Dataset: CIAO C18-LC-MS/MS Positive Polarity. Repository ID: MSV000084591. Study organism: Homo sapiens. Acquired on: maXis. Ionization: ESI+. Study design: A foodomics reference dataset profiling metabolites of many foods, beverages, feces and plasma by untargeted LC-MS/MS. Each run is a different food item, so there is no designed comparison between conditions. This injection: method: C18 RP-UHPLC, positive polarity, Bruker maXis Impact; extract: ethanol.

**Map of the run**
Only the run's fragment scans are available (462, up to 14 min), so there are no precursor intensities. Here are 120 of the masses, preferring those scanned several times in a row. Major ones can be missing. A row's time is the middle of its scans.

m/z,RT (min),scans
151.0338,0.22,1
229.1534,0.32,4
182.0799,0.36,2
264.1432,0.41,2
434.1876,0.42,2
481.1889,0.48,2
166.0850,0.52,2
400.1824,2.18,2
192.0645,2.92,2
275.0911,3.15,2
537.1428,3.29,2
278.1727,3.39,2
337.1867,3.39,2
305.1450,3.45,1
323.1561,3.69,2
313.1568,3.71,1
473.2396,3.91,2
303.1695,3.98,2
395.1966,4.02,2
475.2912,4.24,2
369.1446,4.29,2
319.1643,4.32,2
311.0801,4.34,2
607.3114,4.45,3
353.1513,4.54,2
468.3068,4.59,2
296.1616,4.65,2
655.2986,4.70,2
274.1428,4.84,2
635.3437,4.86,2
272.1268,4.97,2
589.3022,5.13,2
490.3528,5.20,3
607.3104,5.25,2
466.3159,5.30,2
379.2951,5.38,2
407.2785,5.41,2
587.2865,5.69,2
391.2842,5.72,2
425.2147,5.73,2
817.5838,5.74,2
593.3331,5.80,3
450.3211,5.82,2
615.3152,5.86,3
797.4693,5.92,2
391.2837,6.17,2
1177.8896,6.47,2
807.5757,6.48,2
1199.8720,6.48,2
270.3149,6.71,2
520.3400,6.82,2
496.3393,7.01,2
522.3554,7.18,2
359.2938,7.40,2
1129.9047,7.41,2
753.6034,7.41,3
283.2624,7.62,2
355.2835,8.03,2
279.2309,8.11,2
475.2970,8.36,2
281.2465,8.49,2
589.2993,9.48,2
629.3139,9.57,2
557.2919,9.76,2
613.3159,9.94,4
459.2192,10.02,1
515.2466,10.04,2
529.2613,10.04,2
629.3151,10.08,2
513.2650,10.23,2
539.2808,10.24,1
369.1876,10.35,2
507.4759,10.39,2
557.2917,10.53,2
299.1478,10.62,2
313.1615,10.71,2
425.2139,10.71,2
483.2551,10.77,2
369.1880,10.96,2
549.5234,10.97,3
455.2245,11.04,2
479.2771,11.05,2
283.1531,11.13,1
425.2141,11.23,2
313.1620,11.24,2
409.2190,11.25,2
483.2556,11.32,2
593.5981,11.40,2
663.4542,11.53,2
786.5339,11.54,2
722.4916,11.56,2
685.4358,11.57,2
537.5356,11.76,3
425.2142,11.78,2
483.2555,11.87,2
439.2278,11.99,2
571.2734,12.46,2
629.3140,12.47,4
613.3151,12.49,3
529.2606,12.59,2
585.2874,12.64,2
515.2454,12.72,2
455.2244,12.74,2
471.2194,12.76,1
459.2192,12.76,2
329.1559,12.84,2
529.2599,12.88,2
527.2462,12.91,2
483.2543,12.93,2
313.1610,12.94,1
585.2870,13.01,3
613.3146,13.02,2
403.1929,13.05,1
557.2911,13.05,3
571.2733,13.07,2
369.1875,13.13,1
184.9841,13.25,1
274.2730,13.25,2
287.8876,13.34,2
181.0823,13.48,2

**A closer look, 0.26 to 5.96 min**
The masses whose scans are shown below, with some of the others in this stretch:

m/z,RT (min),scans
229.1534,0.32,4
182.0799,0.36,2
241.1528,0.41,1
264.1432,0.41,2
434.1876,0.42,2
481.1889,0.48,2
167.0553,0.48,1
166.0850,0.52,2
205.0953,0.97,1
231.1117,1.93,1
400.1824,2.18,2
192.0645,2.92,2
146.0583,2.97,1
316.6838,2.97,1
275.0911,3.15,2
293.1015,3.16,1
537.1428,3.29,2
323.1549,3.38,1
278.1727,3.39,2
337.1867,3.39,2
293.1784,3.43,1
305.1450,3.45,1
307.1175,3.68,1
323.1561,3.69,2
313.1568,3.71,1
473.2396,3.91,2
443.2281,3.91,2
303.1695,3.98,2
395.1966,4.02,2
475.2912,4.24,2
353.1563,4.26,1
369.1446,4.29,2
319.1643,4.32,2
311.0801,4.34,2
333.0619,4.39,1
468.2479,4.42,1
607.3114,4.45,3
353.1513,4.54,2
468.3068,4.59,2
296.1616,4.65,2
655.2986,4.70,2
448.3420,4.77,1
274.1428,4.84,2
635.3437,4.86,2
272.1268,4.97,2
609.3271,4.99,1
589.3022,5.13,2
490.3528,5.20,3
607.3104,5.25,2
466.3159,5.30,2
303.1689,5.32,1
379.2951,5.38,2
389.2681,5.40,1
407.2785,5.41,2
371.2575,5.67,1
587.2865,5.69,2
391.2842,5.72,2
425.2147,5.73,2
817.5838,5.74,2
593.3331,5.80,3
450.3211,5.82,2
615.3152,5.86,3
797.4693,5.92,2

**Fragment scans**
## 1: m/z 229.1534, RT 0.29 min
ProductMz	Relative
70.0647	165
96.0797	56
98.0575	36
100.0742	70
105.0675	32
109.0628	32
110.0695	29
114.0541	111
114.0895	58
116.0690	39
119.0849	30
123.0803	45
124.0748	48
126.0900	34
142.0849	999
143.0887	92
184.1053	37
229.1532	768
Tentatively Tmap, CC(C(=O)N1CCCC1C(=O)[O-])[N+](C)(C)C (C11H21N2O3, [M]+). Estimated probability 0.65.
Ranked candidates:
- Tmap, CC(C(=O)N1CCCC1C(=O)[O-])[N+](C)(C)C as [M]+, p=0.65
- C[N+](C)(C)CCC(=O)N1CCCC1C(=O)O as [M]+ (in silico), p=0.03
- not listed, p=0.32
Annotated peaks:
- 70.0647: C4H8N+ (loss of C7H13NO3)
- 96.0797: C6H10N+ (loss of C5H11NO3)
- 100.0742: C5H10NO+ (loss of C6H11NO2)
- 114.0541: C5H8NO2+ (loss of C6H13NO)
- 114.0895: C6H12NO+ (loss of C5H9NO2)
- 124.0748: C7H10NO+ (loss of C4H11NO2)
- 142.0849: C7H12NO2+ (loss of C4H9NO)
- 229.1532: C11H21N2O3+ (precursor)

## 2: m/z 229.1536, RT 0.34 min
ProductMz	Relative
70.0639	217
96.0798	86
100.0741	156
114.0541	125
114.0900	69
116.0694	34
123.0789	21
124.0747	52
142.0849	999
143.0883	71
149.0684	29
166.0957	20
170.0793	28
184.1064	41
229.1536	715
Tentatively Tmap, CC(C(=O)N1CCCC1C(=O)[O-])[N+](C)(C)C (C11H21N2O3, [M]+). Estimated probability 0.67. Likely class: Carboxylic acids and derivatives.
Ranked candidates for C11H20N2O3 [M]+:
- Tmap, CC(C(=O)N1CCCC1C(=O)[O-])[N+](C)(C)C, p=0.67
- not listed, p=0.33
Annotated peaks:
- 70.0639: C4H8N+ (loss of C7H13NO3)
- 96.0798: C6H10N+ (loss of C5H11NO3)
- 100.0741: C5H10NO+ (loss of C6H11NO2)
- 114.0541: C5H8NO2+ (loss of C6H13NO)
- 114.0900: C6H12NO+ (loss of C5H9NO2)
- 124.0747: C7H10NO+ (loss of C4H11NO2)
- 142.0849: C7H12NO2+ (loss of C4H9NO)
- 229.1536: C11H21N2O3+ (precursor)

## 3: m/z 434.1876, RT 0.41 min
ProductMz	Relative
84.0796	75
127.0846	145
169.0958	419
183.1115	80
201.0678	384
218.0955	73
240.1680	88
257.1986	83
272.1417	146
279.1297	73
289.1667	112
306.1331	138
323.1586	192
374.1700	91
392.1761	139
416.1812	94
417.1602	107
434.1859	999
Ion C17H32N5O4S2+, likely [M+H]+ of C17H31N5O4S2; structure open. This scan alone may not settle the call. Estimated probability 0.79.
Annotated peaks:
- 84.0796: C5H10N+
- 127.0846: C6H11N2O+
- 169.0958: C8H13N2O2+
- 183.1115: C9H15N2O2+
- 240.1680: C12H22N3O2+ (loss of C5H10N2O2S2)
- 289.1667: C12H25N4O2S+ (loss of C5H7NO2S)
- 392.1761: C15H30N5O3S2+ (loss of C2H2O)
- 417.1602: C17H29N4O4S2+ (loss of NH3)
- 434.1859: C17H32N5O4S2+ (precursor)

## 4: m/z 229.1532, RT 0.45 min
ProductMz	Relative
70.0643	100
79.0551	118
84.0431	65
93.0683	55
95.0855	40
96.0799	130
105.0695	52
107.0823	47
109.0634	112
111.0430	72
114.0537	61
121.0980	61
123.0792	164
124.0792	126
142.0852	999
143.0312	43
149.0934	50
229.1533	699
Tentatively Tmap, CC(C(=O)N1CCCC1C(=O)[O-])[N+](C)(C)C (C11H21N2O3, [M]+). This scan alone may not settle the call. Estimated probability 0.56.
Ranked candidates for C11H20N2O3 [M]+:
- Tmap, CC(C(=O)N1CCCC1C(=O)[O-])[N+](C)(C)C, p=0.56
- not listed, p=0.44
Annotated peaks:
- 70.0643: C4H8N+ (loss of C7H13NO3)
- 84.0431: C4H6NO+ (loss of C7H15NO2)
- 93.0683: C7H9+ (loss of C4H12N2O3)
- 95.0855: C7H11+ (loss of C4H10N2O3)
- 96.0799: C6H10N+ (loss of C5H11NO3)
- 105.0695: C8H9+
- 109.0634: C7H9O+ (loss of C4H12N2O2)
- 111.0430: C6H7O2+ (loss of C5H14N2O)
- 114.0537: C5H8NO2+ (loss of C6H13NO)
- 142.0852: C7H12NO2+ (loss of C4H9NO)
- 229.1533: C11H21N2O3+ (precursor)

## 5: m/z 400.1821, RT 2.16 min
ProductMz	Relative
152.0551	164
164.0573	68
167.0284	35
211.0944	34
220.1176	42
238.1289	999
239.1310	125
Tentative composition C16H26N5O7+. Estimated probability 0.69.
Annotated peaks:
- 152.0551: C5H6N5O+
- 220.1176: C10H14N5O+ (loss of C6H12O6)

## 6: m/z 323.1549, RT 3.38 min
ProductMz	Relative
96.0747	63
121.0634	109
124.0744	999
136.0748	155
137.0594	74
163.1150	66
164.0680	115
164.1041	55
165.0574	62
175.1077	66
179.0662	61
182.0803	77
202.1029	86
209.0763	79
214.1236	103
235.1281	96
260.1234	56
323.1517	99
Fragments with one fitting formula: 136.0748 C8H10NO+. Commonly read as 136.0748 (tyrosine immonium), though other structures fit.

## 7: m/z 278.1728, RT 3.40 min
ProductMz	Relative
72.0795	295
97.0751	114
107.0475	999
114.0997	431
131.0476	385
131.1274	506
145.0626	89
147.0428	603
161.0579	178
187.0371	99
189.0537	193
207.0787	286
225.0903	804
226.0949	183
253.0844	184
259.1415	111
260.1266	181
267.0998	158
Fragments with one fitting formula: 131.1274 C5H15N4+, 97.0751 C5H9N2+, 72.0795 C4H10N+.

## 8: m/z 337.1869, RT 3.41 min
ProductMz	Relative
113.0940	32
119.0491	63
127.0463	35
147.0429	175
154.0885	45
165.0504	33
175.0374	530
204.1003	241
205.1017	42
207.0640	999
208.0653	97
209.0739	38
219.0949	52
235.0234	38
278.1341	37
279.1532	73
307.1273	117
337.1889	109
Tentatively Sinapoylagmatine, COc1cc(C=CC(=O)NCCCCN=C(N)N)cc(OC)c1O (C16H24N4O4, [M+H]+). Estimated probability 0.63. Likely class: Cinnamic acids and derivatives.
Ranked candidates for C16H24N4O4 [M+H]+:
- Sinapoylagmatine, COc1cc(C=CC(=O)NCCCCN=C(N)N)cc(OC)c1O, p=0.63
- not listed, p=0.37
Annotated peaks:
- 147.0429: C9H7O2+ (loss of C7H18N4O2)
- 175.0374: C10H7O3+ (loss of C6H18N4O)
- 204.1003: C12H14NO2+ (loss of C4H11N3O2)
- 207.0640: C11H11O4+ (loss of C5H14N4)

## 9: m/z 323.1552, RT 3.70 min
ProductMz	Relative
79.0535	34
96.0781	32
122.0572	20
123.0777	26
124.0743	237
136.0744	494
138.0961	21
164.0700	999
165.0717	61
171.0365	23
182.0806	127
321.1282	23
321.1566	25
Formula candidates: C11H23N4O7+ 0.18.

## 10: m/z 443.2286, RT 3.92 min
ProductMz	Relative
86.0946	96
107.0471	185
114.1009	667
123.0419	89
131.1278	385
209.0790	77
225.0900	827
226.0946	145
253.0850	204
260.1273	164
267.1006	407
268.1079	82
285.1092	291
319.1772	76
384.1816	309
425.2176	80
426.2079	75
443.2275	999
Ion C23H31N4O5+, likely [M+H]+ of C23H30N4O5; structure open. Estimated probability 0.90.
Annotated peaks:
- 107.0471: C5H5N3+•
- 114.1009: C5H12N3+
- 131.1278: C5H15N4+
- 225.0900: C15H13O2+
- 253.0850: C16H13O3+ (loss of C7H18N4O2)
- 260.1273: C15H18NO3+ (loss of C8H13N3O2)
- 267.1006: C17H15O3+ (loss of C6H16N4O2)
- 285.1092: C17H17O4+ (loss of C6H14N4O)
- 319.1772: C21H23N2O+ (loss of C2H8N2O4)
- 443.2275: C23H31N4O5+ (precursor)

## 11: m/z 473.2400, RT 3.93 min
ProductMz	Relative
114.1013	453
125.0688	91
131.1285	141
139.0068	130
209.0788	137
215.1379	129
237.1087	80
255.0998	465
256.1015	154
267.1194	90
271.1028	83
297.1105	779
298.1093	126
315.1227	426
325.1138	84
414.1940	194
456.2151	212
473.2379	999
Fragments with one fitting formula: 131.1285 C5H15N4+, 114.1013 C5H12N3+. Formula candidates: C21H37N4O6S+ 0.12.

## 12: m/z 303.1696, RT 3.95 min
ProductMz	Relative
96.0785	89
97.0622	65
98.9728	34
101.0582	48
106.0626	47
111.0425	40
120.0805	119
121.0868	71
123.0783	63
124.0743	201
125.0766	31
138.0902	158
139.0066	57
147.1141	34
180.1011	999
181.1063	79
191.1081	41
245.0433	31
Tentative composition C17H23N2O3+. Estimated probability 0.53.
Annotated peaks:
- 101.0582: C5H9O2+
- 120.0805: C8H10N+ (loss of C9H13NO3)
- 124.0743: C7H10NO+ (loss of C10H13NO2)
- 138.0902: C8H12NO+ (loss of C9H11NO2)
- 180.1011: C10H14NO2+ (loss of C7H9NO)

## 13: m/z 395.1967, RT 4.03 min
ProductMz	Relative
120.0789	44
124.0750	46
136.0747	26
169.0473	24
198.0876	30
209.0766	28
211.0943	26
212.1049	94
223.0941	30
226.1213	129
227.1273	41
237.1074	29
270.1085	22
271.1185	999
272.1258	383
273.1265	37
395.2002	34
Tentative composition C23H27N2O4+. Estimated probability 0.81.
Annotated peaks:
- 120.0789: C8H10N+
- 124.0750: C7H10NO+
- 212.1049: C14H14NO+ (loss of C9H13NO3)
- 226.1213: C15H16NO+ (loss of C8H11NO3)
- 271.1185: C16H17NO3+•
- 272.1258: C16H18NO3+ (loss of C7H9NO)

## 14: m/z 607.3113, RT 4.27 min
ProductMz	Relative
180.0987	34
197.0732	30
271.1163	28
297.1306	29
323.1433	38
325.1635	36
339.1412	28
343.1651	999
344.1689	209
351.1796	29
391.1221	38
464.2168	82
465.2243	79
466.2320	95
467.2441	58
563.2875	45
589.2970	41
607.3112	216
Ion C33H43N4O7+, likely [M+H]+ of C33H42N4O7; structure open. Estimated probability 0.81. Likely class: Tetrapyrroles and derivatives.
Annotated peaks:
- 343.1651: C24H23O2+
- 464.2168: C31H30NO3+
- 465.2243: C28H33O6+ (loss of C5H10N4O)
- 467.2441: C22H35N4O7+ (loss of C11H8)
- 589.2970: C33H41N4O6+ (loss of H2O)
- 607.3112: C33H43N4O7+ (precursor)

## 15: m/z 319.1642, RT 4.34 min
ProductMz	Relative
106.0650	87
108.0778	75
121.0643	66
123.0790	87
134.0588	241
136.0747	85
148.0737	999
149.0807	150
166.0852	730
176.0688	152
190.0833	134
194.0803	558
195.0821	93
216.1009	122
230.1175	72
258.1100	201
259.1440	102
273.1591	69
Ion C17H23N2O4+, likely [M+H]+ of C17H22N2O4; structure open. Estimated probability 0.84.
Annotated peaks:
- 106.0650: C7H8N+
- 121.0643: C8H9O+ (loss of C9H14N2O3)
- 134.0588: C8H8NO+ (loss of C9H15NO3)
- 136.0747: C8H10NO+ (loss of C9H13NO3)
- 148.0737: C9H10NO+ (loss of C8H13NO3)
- 166.0852: C9H12NO2+ (loss of C8H11NO2)
- 176.0688: C10H10NO2+ (loss of C7H13NO2)
- 194.0803: C10H12NO3+ (loss of C7H11NO)
- 216.1009: C13H14NO2+ (loss of C4H9NO2)
- 258.1100: C15H16NO3+ (loss of C2H7NO)

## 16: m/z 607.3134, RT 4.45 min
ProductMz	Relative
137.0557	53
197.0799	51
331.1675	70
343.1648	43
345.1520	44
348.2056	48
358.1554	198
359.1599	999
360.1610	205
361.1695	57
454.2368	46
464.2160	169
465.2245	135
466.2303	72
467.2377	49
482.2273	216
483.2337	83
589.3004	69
Ion C33H43N4O7+, likely [M+H]+ of C33H42N4O7; structure open. Estimated probability 0.90. Likely class: Tetrapyrroles and derivatives.
Annotated peaks:
- 331.1675: C23H23O2+
- 345.1520: C17H21N4O4+
- 359.1599: C24H23O3+
- 361.1695: C14H25N4O7+
- 465.2245: C28H33O6+ (loss of C5H10N4O)
- 466.2303: C26H32N3O5+ (loss of C7H11NO2)
- 467.2377: C28H35O6+ (loss of C5H8N4O)
- 482.2273: C31H32NO4+
- 483.2337: C28H35O7+ (loss of C5H8N4)

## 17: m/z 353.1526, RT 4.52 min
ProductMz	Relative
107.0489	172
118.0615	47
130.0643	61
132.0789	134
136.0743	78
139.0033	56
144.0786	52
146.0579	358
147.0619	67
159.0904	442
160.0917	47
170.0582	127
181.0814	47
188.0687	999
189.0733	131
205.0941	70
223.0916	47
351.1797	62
Fragments with one fitting formula: 159.0904 C10H11N2+, 144.0786 C10H10N+, 132.0789 C9H10N+, 130.0643 C9H8N+, 107.0489 C7H7O+. Commonly read as 159.0904 (tryptophan immonium), though other structures fit. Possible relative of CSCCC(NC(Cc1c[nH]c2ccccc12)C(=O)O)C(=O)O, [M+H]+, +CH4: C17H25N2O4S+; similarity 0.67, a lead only.

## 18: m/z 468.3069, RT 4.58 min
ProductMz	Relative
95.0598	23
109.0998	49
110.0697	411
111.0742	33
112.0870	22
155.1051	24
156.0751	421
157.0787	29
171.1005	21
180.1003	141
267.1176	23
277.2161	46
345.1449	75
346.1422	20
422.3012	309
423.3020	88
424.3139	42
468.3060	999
Fragments with one fitting formula: 171.1005 C9H15O3+, 156.0751 C6H10N3O2+, 110.0697 C5H8N3+, 109.0998 C8H13+, 95.0598 C5H7N2+. Commonly read as 110.0697 (histidine immonium), though other structures fit.

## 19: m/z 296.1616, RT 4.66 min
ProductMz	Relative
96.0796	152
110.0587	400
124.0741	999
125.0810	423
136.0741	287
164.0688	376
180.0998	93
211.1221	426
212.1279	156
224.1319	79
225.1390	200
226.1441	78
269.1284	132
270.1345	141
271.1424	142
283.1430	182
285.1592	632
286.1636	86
Fragments with one fitting formula: 96.0796 C6H10N+.

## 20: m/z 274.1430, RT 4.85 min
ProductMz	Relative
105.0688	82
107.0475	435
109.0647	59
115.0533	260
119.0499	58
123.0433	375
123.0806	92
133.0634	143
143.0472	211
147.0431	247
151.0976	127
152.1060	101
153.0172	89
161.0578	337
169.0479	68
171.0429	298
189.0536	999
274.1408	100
Tentatively O=C(C=CC=Cc1ccc(O)c(O)c1)N1CCCCC1 (C16H19NO3, [M+H]+). Estimated probability 0.63.
Ranked candidates for C16H19NO3 [M+H]+:
- O=C(C=CC=Cc1ccc(O)c(O)c1)N1CCCCC1, p=0.63
- O=C(C=CC=Cc1cccc(O)c1O)N1CCCCC1 (in silico), p=0.03
- not listed, p=0.34
Annotated peaks:
- 105.0688: C8H9+ (loss of C8H11NO3)
- 107.0475: C7H7O+ (loss of C9H13NO2)
- 109.0647: C7H9O+ (loss of C9H11NO2)
- 115.0533: C9H7+ (loss of C7H13NO3)
- 133.0634: C9H9O+ (loss of C7H11NO2)
- 143.0472: C10H7O+ (loss of C6H13NO2)
- 147.0431: C9H7O2+ (loss of C7H13NO)
- 151.0976: C9H13NO+•
- 152.1060: C9H14NO+ (loss of C7H6O2)
- 161.0578: C10H9O2+ (loss of C6H11NO)
- 171.0429: C11H7O2+ (loss of C5H13NO)
- 189.0536: C11H9O3+ (loss of C5H11N)
- 274.1408: C16H20NO3+ (precursor)

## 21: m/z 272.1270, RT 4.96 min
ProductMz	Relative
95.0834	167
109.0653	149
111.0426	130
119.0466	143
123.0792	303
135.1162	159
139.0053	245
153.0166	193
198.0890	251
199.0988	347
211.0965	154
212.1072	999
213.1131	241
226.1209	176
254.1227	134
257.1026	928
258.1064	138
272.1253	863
The ion is C16H18NO3+. This scan alone may not settle the call.

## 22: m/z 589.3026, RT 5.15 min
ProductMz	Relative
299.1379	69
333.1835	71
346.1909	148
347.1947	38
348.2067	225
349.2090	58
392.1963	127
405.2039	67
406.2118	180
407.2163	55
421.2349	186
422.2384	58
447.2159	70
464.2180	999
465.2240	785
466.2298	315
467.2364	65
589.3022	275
Ion C33H41N4O6+, likely [M+H]+ of C33H40N4O6; structure open. Estimated probability 0.87. Likely class: Tetrapyrroles and derivatives.
Ranked candidates for C33H40N4O6 [M+H]+:
- CC=C1C(=CC2=NC(=Cc3[nH]c(CC4NC(=O)C(CC)=C4C)c(C)c3CCC(=O)O)C(CCC(=O)O)=C2C)NC(=O)C1C (in silico), p=0.13
- not listed, p=0.87
Annotated peaks:
- 299.1379: C17H19N2O3+
- 333.1835: C23H25O2+
- 346.1909: C24H26O2+•
- 348.2067: C24H28O2+•
- 392.1963: C28H26NO+ (loss of C5H15N3O5)
- 405.2039: C26H29O4+ (loss of C7H12N4O2)
- 406.2118: C29H28NO+ (loss of C4H13N3O5)
- 464.2180: C31H30NO3+
- 465.2240: C28H33O6+ (loss of C5H8N4)
- 467.2364: C28H35O6+ (loss of C5H6N4)
- 589.3022: C33H41N4O6+ (precursor)

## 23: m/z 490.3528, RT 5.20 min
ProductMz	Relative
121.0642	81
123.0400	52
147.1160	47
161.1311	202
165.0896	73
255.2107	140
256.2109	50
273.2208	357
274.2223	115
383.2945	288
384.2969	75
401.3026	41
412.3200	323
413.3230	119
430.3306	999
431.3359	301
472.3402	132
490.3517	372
The ion is C29H48NO5+. This scan alone may not settle the call.

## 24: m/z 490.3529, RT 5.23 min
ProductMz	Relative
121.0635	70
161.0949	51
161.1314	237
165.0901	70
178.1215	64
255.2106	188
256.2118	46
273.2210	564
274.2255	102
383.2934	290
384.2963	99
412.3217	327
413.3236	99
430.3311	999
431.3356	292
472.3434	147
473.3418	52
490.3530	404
The ion is C29H48NO5+. This scan alone may not settle the call.

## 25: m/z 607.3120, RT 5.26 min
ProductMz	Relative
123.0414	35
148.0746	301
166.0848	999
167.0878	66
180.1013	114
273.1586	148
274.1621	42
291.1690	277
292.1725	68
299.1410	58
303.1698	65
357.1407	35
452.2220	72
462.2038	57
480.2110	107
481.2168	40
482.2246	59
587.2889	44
Ion C33H43N4O7+, likely [M+H]+ of C33H42N4O7; structure open. Estimated probability 0.70. Likely class: Tetrapyrroles and derivatives.
Annotated peaks:
- 148.0746: C9H10NO+
- 166.0848: C9H12NO2+
- 180.1013: C10H14NO2+
- 273.1586: C16H21N2O2+
- 291.1690: C16H23N2O3+
- 299.1410: C22H19O+
- 462.2038: C31H28NO3+
- 482.2246: C26H32N3O6+ (loss of C7H11NO)

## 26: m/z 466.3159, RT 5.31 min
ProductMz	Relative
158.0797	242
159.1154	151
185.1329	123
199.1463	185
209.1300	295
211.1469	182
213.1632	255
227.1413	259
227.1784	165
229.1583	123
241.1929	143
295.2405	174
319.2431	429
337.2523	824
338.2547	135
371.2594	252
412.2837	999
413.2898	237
Likely glycocholic acid, CC(CCC(=O)NCC(=O)O)C1CCC2C3C(O)CC4CC(O)CCC4(C)C3CC(O)C12C (C26H43NO6, [M+H]+).

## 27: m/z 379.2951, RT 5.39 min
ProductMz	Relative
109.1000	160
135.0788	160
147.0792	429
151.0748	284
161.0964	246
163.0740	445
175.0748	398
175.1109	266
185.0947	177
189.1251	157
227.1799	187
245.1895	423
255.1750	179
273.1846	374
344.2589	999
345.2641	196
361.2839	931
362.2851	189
Tentative composition C22H39N2O3+.

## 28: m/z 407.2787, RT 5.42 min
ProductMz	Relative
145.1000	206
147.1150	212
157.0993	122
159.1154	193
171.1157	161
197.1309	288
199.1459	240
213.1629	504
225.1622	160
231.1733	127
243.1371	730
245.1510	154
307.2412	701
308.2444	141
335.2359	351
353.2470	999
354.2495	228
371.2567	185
Tentatively 3-alpha-7-beta-12-keto, CC(CCC(=O)O)C1CCC2C3C(O)CC4CC(O)CCC4(C)C3CC(=O)C12C (C24H38O5, [M+H]+).

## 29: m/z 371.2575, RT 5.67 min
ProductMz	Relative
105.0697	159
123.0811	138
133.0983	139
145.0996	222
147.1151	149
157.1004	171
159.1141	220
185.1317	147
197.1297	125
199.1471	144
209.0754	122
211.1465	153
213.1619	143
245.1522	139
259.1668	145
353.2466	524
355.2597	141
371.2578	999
Fragments with one fitting formula: 157.1004 C12H13+, 147.1151 C11H15+, 145.0996 C11H13+, 105.0697 C8H9+.

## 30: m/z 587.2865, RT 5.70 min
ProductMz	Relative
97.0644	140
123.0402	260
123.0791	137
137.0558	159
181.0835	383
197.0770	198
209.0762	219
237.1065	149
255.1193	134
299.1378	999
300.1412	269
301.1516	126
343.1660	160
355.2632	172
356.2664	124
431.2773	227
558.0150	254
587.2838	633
Tentative composition C33H39N4O6+. Estimated probability 0.52. Likely class: Tetrapyrroles and derivatives.
Annotated peaks:
- 97.0644: C6H9O+
- 299.1378: C17H19N2O3+
- 301.1516: C17H21N2O3+
- 343.1660: C24H23O2+
- 431.2773: C27H35N4O+ (loss of C6H4O5)
- 587.2838: C33H39N4O6+ (precursor)

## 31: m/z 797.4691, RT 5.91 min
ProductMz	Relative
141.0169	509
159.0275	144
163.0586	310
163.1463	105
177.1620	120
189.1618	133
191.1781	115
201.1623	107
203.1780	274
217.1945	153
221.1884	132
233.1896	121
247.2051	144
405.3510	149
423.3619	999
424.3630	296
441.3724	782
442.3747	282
The ion is C42H69O14+.

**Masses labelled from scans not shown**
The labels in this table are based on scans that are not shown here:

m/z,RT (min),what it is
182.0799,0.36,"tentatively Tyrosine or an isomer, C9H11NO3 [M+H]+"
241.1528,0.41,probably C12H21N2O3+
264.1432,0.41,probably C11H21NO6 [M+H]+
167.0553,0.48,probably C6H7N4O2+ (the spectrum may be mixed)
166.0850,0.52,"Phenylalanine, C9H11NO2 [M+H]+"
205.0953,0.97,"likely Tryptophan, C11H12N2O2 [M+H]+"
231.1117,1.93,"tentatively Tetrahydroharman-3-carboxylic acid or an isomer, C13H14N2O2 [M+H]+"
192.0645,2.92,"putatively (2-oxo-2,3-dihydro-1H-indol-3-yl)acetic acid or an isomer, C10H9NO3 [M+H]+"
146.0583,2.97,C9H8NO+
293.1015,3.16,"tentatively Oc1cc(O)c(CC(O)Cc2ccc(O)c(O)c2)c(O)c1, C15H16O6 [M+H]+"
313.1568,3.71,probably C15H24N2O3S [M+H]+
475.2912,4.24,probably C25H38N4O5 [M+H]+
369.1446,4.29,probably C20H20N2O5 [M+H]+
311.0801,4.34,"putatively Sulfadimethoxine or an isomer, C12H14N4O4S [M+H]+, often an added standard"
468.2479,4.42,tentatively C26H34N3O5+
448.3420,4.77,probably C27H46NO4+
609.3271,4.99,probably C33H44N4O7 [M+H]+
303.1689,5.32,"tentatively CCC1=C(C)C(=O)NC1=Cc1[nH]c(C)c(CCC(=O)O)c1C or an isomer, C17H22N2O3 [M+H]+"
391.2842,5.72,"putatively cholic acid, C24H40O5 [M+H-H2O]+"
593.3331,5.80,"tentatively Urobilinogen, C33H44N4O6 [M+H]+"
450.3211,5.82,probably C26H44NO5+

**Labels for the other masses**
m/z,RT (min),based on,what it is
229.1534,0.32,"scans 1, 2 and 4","tentatively Tmap, C11H21N2O3 [M]+"
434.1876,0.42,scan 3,probably C17H31N5O4S2 [M+H]+
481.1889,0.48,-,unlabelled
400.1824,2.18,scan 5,tentatively C16H26N5O7+
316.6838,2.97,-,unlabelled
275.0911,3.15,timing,probably [M+H-H2O]+ of the molecule that gives 293.1015 (tentatively Oc1cc(O)c(CC(O)Cc2ccc(O)c(O)c2)c(O)c1)
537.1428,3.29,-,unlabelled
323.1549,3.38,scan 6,unlabelled
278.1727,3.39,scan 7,unlabelled
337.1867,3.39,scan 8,"tentatively Sinapoylagmatine, C16H24N4O4 [M+H]+"
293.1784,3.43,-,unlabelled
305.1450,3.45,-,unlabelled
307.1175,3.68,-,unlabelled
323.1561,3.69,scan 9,unlabelled
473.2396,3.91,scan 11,unlabelled
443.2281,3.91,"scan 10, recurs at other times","probably C23H30N4O5 [M+H]+ (perhaps background, or a peak's tail)"
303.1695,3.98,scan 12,tentatively C17H23N2O3+
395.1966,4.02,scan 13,tentatively C23H27N2O4+
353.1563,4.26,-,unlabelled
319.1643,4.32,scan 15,probably C17H22N2O4 [M+H]+
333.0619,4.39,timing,"probably [M+Na]+ of the molecule that gives 311.0801 (putatively Sulfadimethoxine or an isomer), often an added standard"
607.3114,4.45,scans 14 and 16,probably C33H42N4O7 [M+H]+
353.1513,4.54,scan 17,unlabelled
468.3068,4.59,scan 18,unlabelled
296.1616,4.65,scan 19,unlabelled
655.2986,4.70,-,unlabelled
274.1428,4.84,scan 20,"tentatively O=C(C=CC=Cc1ccc(O)c(O)c1)N1CCCCC1, C16H19NO3 [M+H]+"
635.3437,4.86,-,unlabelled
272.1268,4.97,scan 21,probably C16H18NO3+
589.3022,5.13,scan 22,probably C33H40N4O6 [M+H]+
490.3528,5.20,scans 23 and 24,probably C29H48NO5+
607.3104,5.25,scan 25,probably C33H42N4O7 [M+H]+
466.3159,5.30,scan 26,"likely glycocholic acid, C26H43NO6 [M+H]+"
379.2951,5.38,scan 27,tentatively C22H39N2O3+
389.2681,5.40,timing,probably [M+H-H2O]+ of the molecule that gives 407.2785 (tentatively 3-alpha-7-beta-12-keto)
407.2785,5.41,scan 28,"tentatively 3-alpha-7-beta-12-keto, C24H38O5 [M+H]+"
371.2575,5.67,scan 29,unlabelled
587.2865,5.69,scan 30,tentatively C33H39N4O6+
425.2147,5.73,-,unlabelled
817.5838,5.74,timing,probably [2M+H]+ of the molecule that gives 391.2842 (putatively cholic acid)
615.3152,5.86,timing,probably [M+Na]+ of the molecule that gives 593.3331 (tentatively Urobilinogen)
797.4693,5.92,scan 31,probably C42H69O14+

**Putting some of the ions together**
- At 3.16 min, 2 masses probably come from one molecule, tentatively Oc1cc(O)c(CC(O)Cc2ccc(O)c(O)c2)c(O)c1 (C15H16O6): 293.1015 [M+H]+ and 275.0911 [M+H-H2O]+.
- At 4.34 min, 2 masses probably come from one molecule, putatively Sulfadimethoxine or an isomer (C12H14N4O4S), often an added standard: 311.0801 [M+H]+ and 333.0619 [M+Na]+.
- At 5.41 min, 2 masses probably come from one molecule, tentatively 3-alpha-7-beta-12-keto (C24H38O5): 407.2785 [M+H]+ and 389.2681 [M+H-H2O]+.
- At 5.72 min, 2 masses probably come from one molecule, putatively cholic acid (C24H40O5): 391.2842 [M+H-H2O]+ and 817.5838 [2M+H]+.
- At 5.80 min, 2 masses probably come from one molecule, tentatively Urobilinogen (C33H44N4O6): 593.3331 [M+H]+ and 615.3152 [M+Na]+.